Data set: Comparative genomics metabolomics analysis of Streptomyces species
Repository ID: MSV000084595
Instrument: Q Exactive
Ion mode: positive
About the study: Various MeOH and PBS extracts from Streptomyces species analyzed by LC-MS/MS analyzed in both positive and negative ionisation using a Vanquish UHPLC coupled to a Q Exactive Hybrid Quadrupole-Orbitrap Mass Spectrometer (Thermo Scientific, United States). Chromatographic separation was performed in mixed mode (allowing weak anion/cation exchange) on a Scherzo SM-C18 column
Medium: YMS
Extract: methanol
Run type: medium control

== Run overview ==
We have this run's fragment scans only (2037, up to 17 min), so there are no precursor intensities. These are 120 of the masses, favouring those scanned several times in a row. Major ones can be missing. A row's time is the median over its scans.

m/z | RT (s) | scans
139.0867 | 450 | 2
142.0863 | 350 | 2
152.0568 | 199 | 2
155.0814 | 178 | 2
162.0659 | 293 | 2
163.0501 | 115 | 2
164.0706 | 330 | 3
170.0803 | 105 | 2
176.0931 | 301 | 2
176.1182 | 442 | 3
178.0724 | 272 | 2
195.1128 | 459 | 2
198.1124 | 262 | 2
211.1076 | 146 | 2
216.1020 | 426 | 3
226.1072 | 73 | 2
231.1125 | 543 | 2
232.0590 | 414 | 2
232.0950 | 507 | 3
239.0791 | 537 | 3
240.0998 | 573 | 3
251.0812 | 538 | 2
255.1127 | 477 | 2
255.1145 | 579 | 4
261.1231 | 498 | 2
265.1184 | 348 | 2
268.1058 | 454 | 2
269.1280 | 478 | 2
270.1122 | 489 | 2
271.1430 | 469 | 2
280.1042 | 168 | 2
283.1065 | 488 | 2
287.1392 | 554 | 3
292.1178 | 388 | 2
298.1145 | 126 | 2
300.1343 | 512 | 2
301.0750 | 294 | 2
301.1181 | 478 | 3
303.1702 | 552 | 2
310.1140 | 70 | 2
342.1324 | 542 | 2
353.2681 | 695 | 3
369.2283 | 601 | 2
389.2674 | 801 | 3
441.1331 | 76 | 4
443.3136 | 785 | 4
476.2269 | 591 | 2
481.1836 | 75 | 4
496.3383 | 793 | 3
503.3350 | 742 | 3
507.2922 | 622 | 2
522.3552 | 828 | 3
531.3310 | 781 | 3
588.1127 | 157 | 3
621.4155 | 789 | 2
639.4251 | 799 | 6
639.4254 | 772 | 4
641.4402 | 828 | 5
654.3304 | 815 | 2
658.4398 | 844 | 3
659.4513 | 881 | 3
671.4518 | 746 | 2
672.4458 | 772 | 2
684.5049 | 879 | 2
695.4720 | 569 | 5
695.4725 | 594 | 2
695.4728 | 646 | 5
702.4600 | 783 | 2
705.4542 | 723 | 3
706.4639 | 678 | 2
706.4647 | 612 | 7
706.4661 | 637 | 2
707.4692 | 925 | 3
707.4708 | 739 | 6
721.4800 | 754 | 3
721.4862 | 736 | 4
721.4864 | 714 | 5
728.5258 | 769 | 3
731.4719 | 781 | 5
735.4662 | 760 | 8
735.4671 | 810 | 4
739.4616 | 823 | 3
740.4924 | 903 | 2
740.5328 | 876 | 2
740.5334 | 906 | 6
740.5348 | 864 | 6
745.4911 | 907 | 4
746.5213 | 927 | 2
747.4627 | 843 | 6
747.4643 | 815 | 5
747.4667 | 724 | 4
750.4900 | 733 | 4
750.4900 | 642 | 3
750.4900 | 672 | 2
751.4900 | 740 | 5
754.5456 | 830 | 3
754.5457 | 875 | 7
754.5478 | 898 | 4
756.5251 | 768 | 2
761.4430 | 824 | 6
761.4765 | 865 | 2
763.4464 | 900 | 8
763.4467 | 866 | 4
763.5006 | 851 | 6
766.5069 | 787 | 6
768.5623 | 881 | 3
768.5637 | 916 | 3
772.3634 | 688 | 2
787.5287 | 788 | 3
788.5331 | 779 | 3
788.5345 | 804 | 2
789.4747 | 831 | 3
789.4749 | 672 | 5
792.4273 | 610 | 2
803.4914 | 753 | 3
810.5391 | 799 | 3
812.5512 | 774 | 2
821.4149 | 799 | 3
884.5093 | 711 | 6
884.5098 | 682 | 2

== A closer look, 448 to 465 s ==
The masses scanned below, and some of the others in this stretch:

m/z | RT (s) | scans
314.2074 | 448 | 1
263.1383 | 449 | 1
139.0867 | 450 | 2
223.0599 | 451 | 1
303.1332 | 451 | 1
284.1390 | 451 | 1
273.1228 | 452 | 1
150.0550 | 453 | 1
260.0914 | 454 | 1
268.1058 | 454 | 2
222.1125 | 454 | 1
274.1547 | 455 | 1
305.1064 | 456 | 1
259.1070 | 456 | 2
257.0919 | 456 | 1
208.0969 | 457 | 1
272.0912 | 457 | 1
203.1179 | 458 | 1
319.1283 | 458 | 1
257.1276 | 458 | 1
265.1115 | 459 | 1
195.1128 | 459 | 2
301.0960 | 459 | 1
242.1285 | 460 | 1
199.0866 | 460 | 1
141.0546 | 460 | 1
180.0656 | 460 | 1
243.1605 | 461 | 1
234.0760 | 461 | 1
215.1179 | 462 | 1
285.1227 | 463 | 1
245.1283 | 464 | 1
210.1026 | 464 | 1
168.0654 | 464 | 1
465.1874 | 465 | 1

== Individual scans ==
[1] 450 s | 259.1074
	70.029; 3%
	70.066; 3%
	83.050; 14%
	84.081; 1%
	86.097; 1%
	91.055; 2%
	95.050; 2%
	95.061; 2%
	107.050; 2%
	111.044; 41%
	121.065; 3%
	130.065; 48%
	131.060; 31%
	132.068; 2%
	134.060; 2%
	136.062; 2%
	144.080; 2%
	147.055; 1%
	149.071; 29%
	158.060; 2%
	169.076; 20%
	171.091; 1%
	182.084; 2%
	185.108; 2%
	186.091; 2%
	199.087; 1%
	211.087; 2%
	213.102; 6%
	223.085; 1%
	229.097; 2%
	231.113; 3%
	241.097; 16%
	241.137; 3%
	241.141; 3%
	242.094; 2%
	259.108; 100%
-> Likely formula C14H14N2O3 ([M+H]+, ion C14H15N2O3+). (p = 0.84).
Annotated peaks:
  70.029 C3H4NO+
  70.066 C4H8N+
  83.050 C5H7O+
  91.055 C7H7+
  95.050 C6H7O+
  111.044 C6H7O2+
  121.065 C8H9O+
  130.065 C9H8N+
  131.060 C8H7N2+
  149.071 C8H9N2O+
  169.076 C11H9N2+ loss of C3H6O3
  186.091 C12H12NO+ loss of C2H3NO2
  213.102 C13H13N2O+ loss of CH2O2
  229.097 C13H13N2O2+ loss of CH2O
  231.113 C13H15N2O2+ loss of CO
  241.097 C14H13N2O2+ loss of H2O
  259.108 C14H15N2O3+ (precursor)

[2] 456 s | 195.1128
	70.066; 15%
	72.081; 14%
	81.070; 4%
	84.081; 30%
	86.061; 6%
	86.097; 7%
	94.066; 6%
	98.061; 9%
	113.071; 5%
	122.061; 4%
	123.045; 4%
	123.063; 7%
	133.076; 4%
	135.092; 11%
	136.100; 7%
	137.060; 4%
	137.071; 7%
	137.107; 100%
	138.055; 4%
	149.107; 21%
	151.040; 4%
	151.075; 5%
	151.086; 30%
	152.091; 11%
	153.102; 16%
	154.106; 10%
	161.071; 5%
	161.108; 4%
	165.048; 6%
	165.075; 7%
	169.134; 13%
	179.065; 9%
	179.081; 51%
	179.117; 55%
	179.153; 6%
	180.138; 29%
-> Likely formula C10H14N2O2 ([M+H]+, ion C10H15N2O2+). (p = 0.76).
Annotated peaks:
  70.066 C4H8N+
  72.081 C4H10N+
  84.081 C5H10N+
  86.061 C4H8NO+
  86.097 C5H12N+
  94.066 C6H8N+
  98.061 C5H8NO+ loss of C5H7NO
  113.071 C5H9N2O+ loss of C5H6O
  135.092 C8H11N2+ loss of C2H4O2
  137.060 C8H9O2+ loss of C2H6N2
  137.071 C7H9N2O+ loss of C3H6O
  137.107 C8H13N2+ loss of C2H2O2
  149.107 C9H13N2+ loss of CH2O2
  151.075 C9H11O2+ loss of CH4N2
  151.086 C8H11N2O+ loss of C2H4O
  153.102 C8H13N2O+ loss of C2H2O
  161.071 C9H9N2O+
  179.081 C9H11N2O2+ loss of CH4

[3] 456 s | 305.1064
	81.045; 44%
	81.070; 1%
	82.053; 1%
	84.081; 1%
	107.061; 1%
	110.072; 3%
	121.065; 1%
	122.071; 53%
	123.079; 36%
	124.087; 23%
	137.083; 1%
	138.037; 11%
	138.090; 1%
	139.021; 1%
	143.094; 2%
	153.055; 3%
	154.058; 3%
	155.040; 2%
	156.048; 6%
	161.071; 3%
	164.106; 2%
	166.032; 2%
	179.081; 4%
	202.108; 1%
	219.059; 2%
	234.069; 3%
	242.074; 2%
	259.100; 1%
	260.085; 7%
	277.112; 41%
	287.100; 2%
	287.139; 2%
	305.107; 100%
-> Tentative composition C14H17N4O2S+. (p = 0.77).
Annotated peaks:
  81.045 C4H5N2+
  110.072 C5H8N3+
  122.071 C6H8N3+
  123.079 C6H9N3+•
  124.087 C6H10N3+
  138.037 C7H8NS+
  156.048 C7H10NOS+
  161.071 C9H9N2O+
  179.081 C9H11N2O2+
  234.069 C11H12N3OS+ loss of C3H5NO
  260.085 C13H14N3OS+ loss of CH3NO
  277.112 C13H17N4OS+ loss of CO
  305.107 C14H17N4O2S+ (precursor)

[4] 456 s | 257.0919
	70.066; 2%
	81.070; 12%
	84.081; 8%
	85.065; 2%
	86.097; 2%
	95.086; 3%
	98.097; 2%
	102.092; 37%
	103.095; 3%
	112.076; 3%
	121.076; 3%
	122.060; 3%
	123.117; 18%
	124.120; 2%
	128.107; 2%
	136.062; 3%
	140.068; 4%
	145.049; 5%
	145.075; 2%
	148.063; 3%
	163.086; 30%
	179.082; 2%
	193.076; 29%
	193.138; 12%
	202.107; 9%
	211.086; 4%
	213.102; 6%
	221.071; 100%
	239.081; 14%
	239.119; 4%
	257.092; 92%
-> Tentative composition C14H13N2O3+. (p = 0.65).
Annotated peaks:
  81.070 C6H9+
  193.076 C13H9N2+ loss of CH2O2 + H2O
  213.102 C13H13N2O+ loss of CO2
  221.071 C14H9N2O+ loss of 2 H2O
  257.092 C14H13N2O3+ (precursor)

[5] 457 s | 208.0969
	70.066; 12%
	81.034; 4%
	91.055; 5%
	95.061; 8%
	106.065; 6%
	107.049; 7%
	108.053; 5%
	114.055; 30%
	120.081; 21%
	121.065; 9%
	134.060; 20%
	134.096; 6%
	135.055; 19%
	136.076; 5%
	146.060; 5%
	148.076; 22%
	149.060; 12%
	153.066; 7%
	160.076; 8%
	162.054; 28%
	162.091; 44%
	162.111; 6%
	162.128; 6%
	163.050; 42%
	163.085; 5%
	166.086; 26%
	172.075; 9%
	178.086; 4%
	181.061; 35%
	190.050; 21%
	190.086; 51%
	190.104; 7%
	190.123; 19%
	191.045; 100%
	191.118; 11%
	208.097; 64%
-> Tentative composition C11H14NO3+.

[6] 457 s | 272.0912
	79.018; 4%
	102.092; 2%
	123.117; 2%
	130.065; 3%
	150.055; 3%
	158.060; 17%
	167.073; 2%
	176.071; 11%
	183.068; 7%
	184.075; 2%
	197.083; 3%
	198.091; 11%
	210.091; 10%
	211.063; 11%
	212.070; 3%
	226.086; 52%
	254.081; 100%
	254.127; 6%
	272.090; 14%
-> Likely formula C15H13NO4 ([M+H]+, ion C15H14NO4+). (p = 0.95).
Annotated peaks:
  79.018 C5H3O+
  158.060 C10H8NO+
  176.071 C10H10NO2+ loss of C5H4O2
  198.091 C13H12NO+ loss of C2H2O3
  210.091 C14H12NO+ loss of CH2O3
  211.063 C13H9NO2+•
  226.086 C14H12NO2+ loss of CH2O2
  254.081 C15H12NO3+ loss of H2O
  272.090 C15H14NO4+ (precursor)

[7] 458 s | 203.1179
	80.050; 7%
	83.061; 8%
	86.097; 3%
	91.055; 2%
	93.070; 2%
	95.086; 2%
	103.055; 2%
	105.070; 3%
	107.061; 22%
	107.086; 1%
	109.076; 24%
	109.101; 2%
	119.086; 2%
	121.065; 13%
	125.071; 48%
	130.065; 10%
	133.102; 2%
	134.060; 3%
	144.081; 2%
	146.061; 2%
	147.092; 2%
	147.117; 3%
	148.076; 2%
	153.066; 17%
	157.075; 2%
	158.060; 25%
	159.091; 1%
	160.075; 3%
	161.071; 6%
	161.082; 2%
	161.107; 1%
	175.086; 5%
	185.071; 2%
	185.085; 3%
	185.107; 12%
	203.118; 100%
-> Tentative composition C12H15N2O+. (p = 0.78).
Annotated peaks:
  80.050 C5H6N+
  83.061 C4H7N2+
  91.055 C7H7+
  95.086 C7H11+
  105.070 C8H9+ loss of C4H6N2O
  107.061 C6H7N2+ loss of C6H8O
  109.076 C6H9N2+ loss of C6H6O
  119.086 C9H11+ loss of C3H4N2O
  121.065 C8H9O+ loss of C4H6N2
  125.071 C6H9N2O+ loss of C6H6
  130.065 C9H8N+ loss of C3H7NO
  134.060 C8H8NO+ loss of C4H7N
  144.081 C10H10N+ loss of C2H5NO
  147.092 C9H11N2+ loss of C3H4O
  147.117 C11H15+ loss of CN2O
  158.060 C10H8NO+ loss of C2H7N
  160.075 C10H10NO+ loss of C2H5N
  161.071 C9H9N2O+ loss of C3H6
  185.107 C12H13N2+ loss of H2O
  203.118 C12H15N2O+ (precursor)

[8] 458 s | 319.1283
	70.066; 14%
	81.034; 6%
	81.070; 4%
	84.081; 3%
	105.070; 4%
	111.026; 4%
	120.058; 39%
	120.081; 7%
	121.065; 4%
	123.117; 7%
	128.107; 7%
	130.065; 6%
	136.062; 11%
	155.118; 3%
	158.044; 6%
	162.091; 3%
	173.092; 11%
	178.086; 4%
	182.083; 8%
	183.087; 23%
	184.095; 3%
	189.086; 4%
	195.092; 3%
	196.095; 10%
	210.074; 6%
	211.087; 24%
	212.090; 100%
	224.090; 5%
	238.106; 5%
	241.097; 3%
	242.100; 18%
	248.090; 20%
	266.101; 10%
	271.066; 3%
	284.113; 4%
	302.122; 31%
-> By mass alone: 173.092 C7H13N2O3+, 136.062 C5H6N5+, 130.065 C9H8N+, 128.107 C7H14NO+, 123.117 C9H15+, 120.081 C8H10N+, 81.034 C5H5O+, 70.066 C4H8N+.

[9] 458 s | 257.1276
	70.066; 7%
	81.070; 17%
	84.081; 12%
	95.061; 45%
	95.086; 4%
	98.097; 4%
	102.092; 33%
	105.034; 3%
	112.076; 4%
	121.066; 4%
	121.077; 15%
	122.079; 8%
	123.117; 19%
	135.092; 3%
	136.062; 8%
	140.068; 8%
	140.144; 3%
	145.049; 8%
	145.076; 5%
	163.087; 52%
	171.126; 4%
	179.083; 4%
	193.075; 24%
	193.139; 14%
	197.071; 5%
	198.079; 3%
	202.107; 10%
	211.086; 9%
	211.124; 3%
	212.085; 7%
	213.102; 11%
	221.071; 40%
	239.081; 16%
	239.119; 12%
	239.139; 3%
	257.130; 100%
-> Mass differences fit C2H6O to 211.086. By mass alone: 145.076 C9H9N2+, 136.062 C5H6N5+, 135.092 C8H11N2+, 123.117 C9H15+, 121.077 C7H9N2+, 112.076 C6H10NO+, 102.092 C5H12NO+, 95.061 C5H7N2+, 84.081 C5H10N+, 81.070 C6H9+. Commonly read as 136.062 (protonated adenine), 84.081 (lysine or pipecolate immonium), though other structures fit.

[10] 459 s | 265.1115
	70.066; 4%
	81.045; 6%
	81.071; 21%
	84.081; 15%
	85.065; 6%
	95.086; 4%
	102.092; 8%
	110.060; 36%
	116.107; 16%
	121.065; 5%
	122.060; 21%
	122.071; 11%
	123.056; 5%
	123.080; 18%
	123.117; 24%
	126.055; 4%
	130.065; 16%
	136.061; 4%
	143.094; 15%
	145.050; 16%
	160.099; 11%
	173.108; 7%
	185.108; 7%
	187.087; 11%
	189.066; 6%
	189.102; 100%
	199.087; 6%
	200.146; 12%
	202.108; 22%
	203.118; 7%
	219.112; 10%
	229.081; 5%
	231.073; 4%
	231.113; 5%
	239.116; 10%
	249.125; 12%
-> Formula candidates: C12H17N4OS+, score 0.69. Under C12H17N4OS+: peaks explained: 203.118 C12H15N2O+, 199.087 C12H11N2O+, 189.102 C11H13N2O+, 187.087 C11H11N2O+, 185.108 C12H13N2+, 173.108 C11H13N2+, 130.065 C9H8N+, 123.117 C9H15+, 123.056 C6H7N2O+, 122.071 C6H8N3+, 122.060 C7H8NO+, 121.065 C8H9O+, 116.107 C6H14NO+, 110.060 C6H8NO+, 102.092 C5H12NO+, 95.086 C7H11+, 85.065 C5H9O+, 84.081 C5H10N+, 81.071 C6H9+, 81.045 C4H5N2+, 70.066 C4H8N+.

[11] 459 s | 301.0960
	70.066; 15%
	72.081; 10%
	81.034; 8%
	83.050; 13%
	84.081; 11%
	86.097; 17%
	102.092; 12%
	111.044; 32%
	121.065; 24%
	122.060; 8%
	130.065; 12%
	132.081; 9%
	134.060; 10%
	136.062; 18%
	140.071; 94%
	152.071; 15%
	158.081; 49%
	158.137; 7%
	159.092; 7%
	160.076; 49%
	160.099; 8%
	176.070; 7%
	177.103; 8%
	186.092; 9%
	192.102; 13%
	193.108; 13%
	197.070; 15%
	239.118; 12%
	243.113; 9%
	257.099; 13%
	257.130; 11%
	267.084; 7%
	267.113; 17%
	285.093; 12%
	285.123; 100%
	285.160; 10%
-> By mass alone: 160.076 C10H10NO+, 159.092 C10H11N2+, 158.081 C7H12NO3+, 152.071 C8H10NO2+, 140.071 C7H10NO2+, 136.062 C5H6N5+, 132.081 C9H10N+, 130.065 C9H8N+, 122.060 C7H8NO+, 121.065 C8H9O+, 111.044 C6H7O2+, 102.092 C5H12NO+, 84.081 C5H10N+, 83.050 C5H7O+, 72.081 C4H10N+. Commonly read as 136.062 (protonated adenine), though other structures fit.

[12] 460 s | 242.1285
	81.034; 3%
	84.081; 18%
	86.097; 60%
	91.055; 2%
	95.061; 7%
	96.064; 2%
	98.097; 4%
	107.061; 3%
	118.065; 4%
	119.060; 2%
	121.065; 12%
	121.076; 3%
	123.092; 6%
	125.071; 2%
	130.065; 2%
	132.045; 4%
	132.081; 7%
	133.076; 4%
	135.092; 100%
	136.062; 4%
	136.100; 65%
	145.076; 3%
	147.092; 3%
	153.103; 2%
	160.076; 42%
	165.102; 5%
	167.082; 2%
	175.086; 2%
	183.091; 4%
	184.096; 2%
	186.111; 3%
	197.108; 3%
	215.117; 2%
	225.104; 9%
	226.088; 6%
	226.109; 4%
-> Level 4: C14H15N3O | [M+H]+.
Annotated peaks:
  84.081 C5H10N+
  95.061 C5H7N2+
  98.097 C6H12N+
  118.065 C8H8N+
  121.065 C8H9O+
  123.092 C7H11N2+
  132.081 C9H10N+
  135.092 C8H11N2+
  136.100 C8H12N2+•
  160.076 C10H10NO+ loss of C4H6N2
  165.102 C9H13N2O+ loss of C5H3N

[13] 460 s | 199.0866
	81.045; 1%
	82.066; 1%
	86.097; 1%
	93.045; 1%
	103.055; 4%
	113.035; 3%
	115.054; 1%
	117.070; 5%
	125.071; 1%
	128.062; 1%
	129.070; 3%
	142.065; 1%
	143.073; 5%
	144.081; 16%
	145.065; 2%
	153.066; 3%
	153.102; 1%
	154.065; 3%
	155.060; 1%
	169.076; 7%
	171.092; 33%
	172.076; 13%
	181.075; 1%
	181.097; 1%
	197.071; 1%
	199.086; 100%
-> Composition C12H11N2O+; not identified further. (p = 1.00).
Annotated peaks:
  103.055 C8H7+ loss of C4H4N2O
  115.054 C9H7+ loss of C3H4N2O
  117.070 C9H9+ loss of C3H2N2O
  129.070 C10H9+ loss of C2H2N2O
  143.073 C10H9N+•
  144.081 C10H10N+ loss of C2HNO
  145.065 C10H9O+ loss of C2H2N2
  154.065 C11H8N+ loss of CH3NO
  169.076 C11H9N2+ loss of CH2O
  171.092 C11H11N2+ loss of CO
  172.076 C11H10NO+ loss of HCN
  199.086 C12H11N2O+ (precursor)

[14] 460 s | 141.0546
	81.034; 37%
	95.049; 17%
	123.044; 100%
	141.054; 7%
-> Likely formula C7H8O3 ([M+H]+, ion C7H9O3+). (p = 0.95).
Annotated peaks:
  81.034 C5H5O+ loss of C2H4O2
  95.049 C6H7O+ loss of CH2O2
  123.044 C7H7O2+ loss of H2O
  141.054 C7H9O3+ (precursor)

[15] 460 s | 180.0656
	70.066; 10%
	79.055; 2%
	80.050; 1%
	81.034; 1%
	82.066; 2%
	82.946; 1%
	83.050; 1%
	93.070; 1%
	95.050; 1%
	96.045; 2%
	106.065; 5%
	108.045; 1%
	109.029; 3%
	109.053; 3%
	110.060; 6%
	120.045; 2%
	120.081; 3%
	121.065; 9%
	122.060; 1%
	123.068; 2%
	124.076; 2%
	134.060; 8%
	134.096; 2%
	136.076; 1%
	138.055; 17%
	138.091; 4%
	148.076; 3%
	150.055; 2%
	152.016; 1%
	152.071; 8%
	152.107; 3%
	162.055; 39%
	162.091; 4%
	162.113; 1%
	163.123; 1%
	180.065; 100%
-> Likely formula C9H9NO3 ([M+H]+, ion C9H10NO3+). (p = 0.84).
Annotated peaks:
  79.055 C6H7+
  82.066 C5H8N+ loss of C4H2O3
  96.045 C5H6NO+ loss of C4H4O2
  106.065 C7H8N+ loss of C2H2O3
  109.029 C6H5O2+ loss of C3H5NO
  110.060 C6H8NO+ loss of C3H2O2
  120.045 C7H6NO+ loss of C2H4O2
  121.065 C8H9O+ loss of CHNO2
  134.060 C8H8NO+ loss of CH2O2
  138.055 C7H8NO2+ loss of C2H2O
  150.055 C8H8NO2+ loss of CH2O
  152.071 C8H10NO2+ loss of CO
  162.055 C9H8NO2+ loss of H2O
  180.065 C9H10NO3+ (precursor)
Chance of each structure for C9H9NO3 [M+H]+:
  N-(3,4-dihydroxyphenyl)prop-2-enamide, C=CC(=O)Nc1ccc(O)c(O)c1: 0.07
  N-(4-hydroxyphenyl)-2-oxopropanamide, CC(=O)C(=O)Nc1ccc(O)cc1: 0.07
  Adrenochrome, CN1CC(O)C2=CC(=O)C(=O)C=C21: 0.05
  something else: 0.81

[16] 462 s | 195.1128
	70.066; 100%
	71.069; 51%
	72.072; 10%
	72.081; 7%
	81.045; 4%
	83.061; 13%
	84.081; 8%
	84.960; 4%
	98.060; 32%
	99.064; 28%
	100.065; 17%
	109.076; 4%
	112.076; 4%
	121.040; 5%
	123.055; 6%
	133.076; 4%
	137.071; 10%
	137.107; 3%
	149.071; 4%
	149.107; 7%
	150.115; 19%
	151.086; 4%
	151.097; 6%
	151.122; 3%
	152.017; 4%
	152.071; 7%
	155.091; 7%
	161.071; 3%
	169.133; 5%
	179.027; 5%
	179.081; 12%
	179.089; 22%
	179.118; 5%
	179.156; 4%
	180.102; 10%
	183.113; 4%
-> Likely formula C10H14N2O2 ([M+H]+, ion C10H15N2O2+). (p = 0.89).
Annotated peaks:
  70.066 C4H8N+
  72.081 C4H10N+
  81.045 C4H5N2+
  83.061 C4H7N2+
  84.081 C5H10N+
  98.060 C5H8NO+ loss of C5H7NO
  109.076 C6H9N2+ loss of C4H6O2
  112.076 C6H10NO+ loss of C4H5NO
  121.040 C6H5N2O+ loss of C4H10O
  123.055 C6H7N2O+ loss of C4H8O
  137.071 C7H9N2O+ loss of C3H6O
  149.071 C8H9N2O+ loss of C2H6O
  149.107 C9H13N2+ loss of CH2O2
  150.115 C9H14N2+•
  152.071 C8H10NO2+ loss of C2H5N
  179.081 C9H11N2O2+ loss of CH4
Chance of each structure for C10H14N2O2 [M+H]+:
  O=C1C2CCCN2C(=O)C2CCCN12: 0.20
  something else: 0.80

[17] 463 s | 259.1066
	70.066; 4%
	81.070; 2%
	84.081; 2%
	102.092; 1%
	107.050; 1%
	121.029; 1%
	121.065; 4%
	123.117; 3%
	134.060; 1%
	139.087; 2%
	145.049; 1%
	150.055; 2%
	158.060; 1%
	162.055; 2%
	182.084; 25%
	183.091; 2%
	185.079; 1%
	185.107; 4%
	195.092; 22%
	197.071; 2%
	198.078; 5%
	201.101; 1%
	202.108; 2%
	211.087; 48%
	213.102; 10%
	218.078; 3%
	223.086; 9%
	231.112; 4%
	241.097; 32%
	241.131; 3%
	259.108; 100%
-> Likely formula C14H14N2O3 ([M+H]+, ion C14H15N2O3+). (p = 0.94).
Annotated peaks:
  70.066 C4H8N+
  121.065 C8H9O+
  139.087 C7H11N2O+
  182.084 C12H10N2+•
  185.107 C12H13N2+ loss of C2H2O3
  195.092 C13H11N2+ loss of CH2O2 + H2O
  197.071 C12H9N2O+ loss of C2H6O2
  198.078 C12H10N2O+•
  211.087 C13H11N2O+ loss of CH4O2
  213.102 C13H13N2O+ loss of CH2O2
  223.086 C14H11N2O+ loss of 2 H2O
  231.112 C13H15N2O2+ loss of CO
  241.097 C14H13N2O2+ loss of H2O
  259.108 C14H15N2O3+ (precursor)
Chance of each structure for C14H14N2O3 [M+H]+:
  OCC(O)C(O)c1nccc2c1[nH]c1ccccc12 (in silico): 0.12
  Pyridindolol, OCc1cc2c([nH]c3ccccc32)c(C(O)CO)n1: 0.07
  OCc1cnc(C(O)CO)c2[nH]c3ccccc3c12 (in silico): 0.04
  something else: 0.77

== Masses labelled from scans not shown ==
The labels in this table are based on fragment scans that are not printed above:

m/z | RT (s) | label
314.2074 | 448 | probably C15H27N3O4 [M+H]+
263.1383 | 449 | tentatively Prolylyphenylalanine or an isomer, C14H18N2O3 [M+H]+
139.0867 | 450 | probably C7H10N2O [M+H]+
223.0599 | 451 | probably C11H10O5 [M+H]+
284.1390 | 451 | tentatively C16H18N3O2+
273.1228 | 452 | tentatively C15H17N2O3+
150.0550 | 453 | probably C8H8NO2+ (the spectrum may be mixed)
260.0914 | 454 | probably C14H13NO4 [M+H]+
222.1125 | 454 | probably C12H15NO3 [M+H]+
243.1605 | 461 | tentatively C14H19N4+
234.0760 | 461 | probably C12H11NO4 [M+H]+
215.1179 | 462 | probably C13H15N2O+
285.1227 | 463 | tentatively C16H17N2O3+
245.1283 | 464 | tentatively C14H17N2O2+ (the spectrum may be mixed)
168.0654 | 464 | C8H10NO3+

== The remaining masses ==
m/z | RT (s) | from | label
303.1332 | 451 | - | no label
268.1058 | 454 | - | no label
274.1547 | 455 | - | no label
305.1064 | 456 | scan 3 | tentatively C14H17N4O2S+
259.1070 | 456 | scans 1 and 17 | probably C14H14N2O3 [M+H]+
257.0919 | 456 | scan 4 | tentatively C14H13N2O3+
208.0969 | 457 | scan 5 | tentatively C11H14NO3+
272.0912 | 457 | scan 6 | probably C15H13NO4 [M+H]+
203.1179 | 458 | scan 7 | tentatively C12H15N2O+
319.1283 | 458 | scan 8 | no label
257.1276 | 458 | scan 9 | no label
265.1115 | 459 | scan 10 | no label
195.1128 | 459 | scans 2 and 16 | probably C10H14N2O2 [M+H]+
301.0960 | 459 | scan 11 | no label
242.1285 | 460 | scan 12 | probably C14H15N3O [M+H]+
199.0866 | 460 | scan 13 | C12H11N2O+
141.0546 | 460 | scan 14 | probably C7H8O3 [M+H]+
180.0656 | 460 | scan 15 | probably C9H9NO3 [M+H]+
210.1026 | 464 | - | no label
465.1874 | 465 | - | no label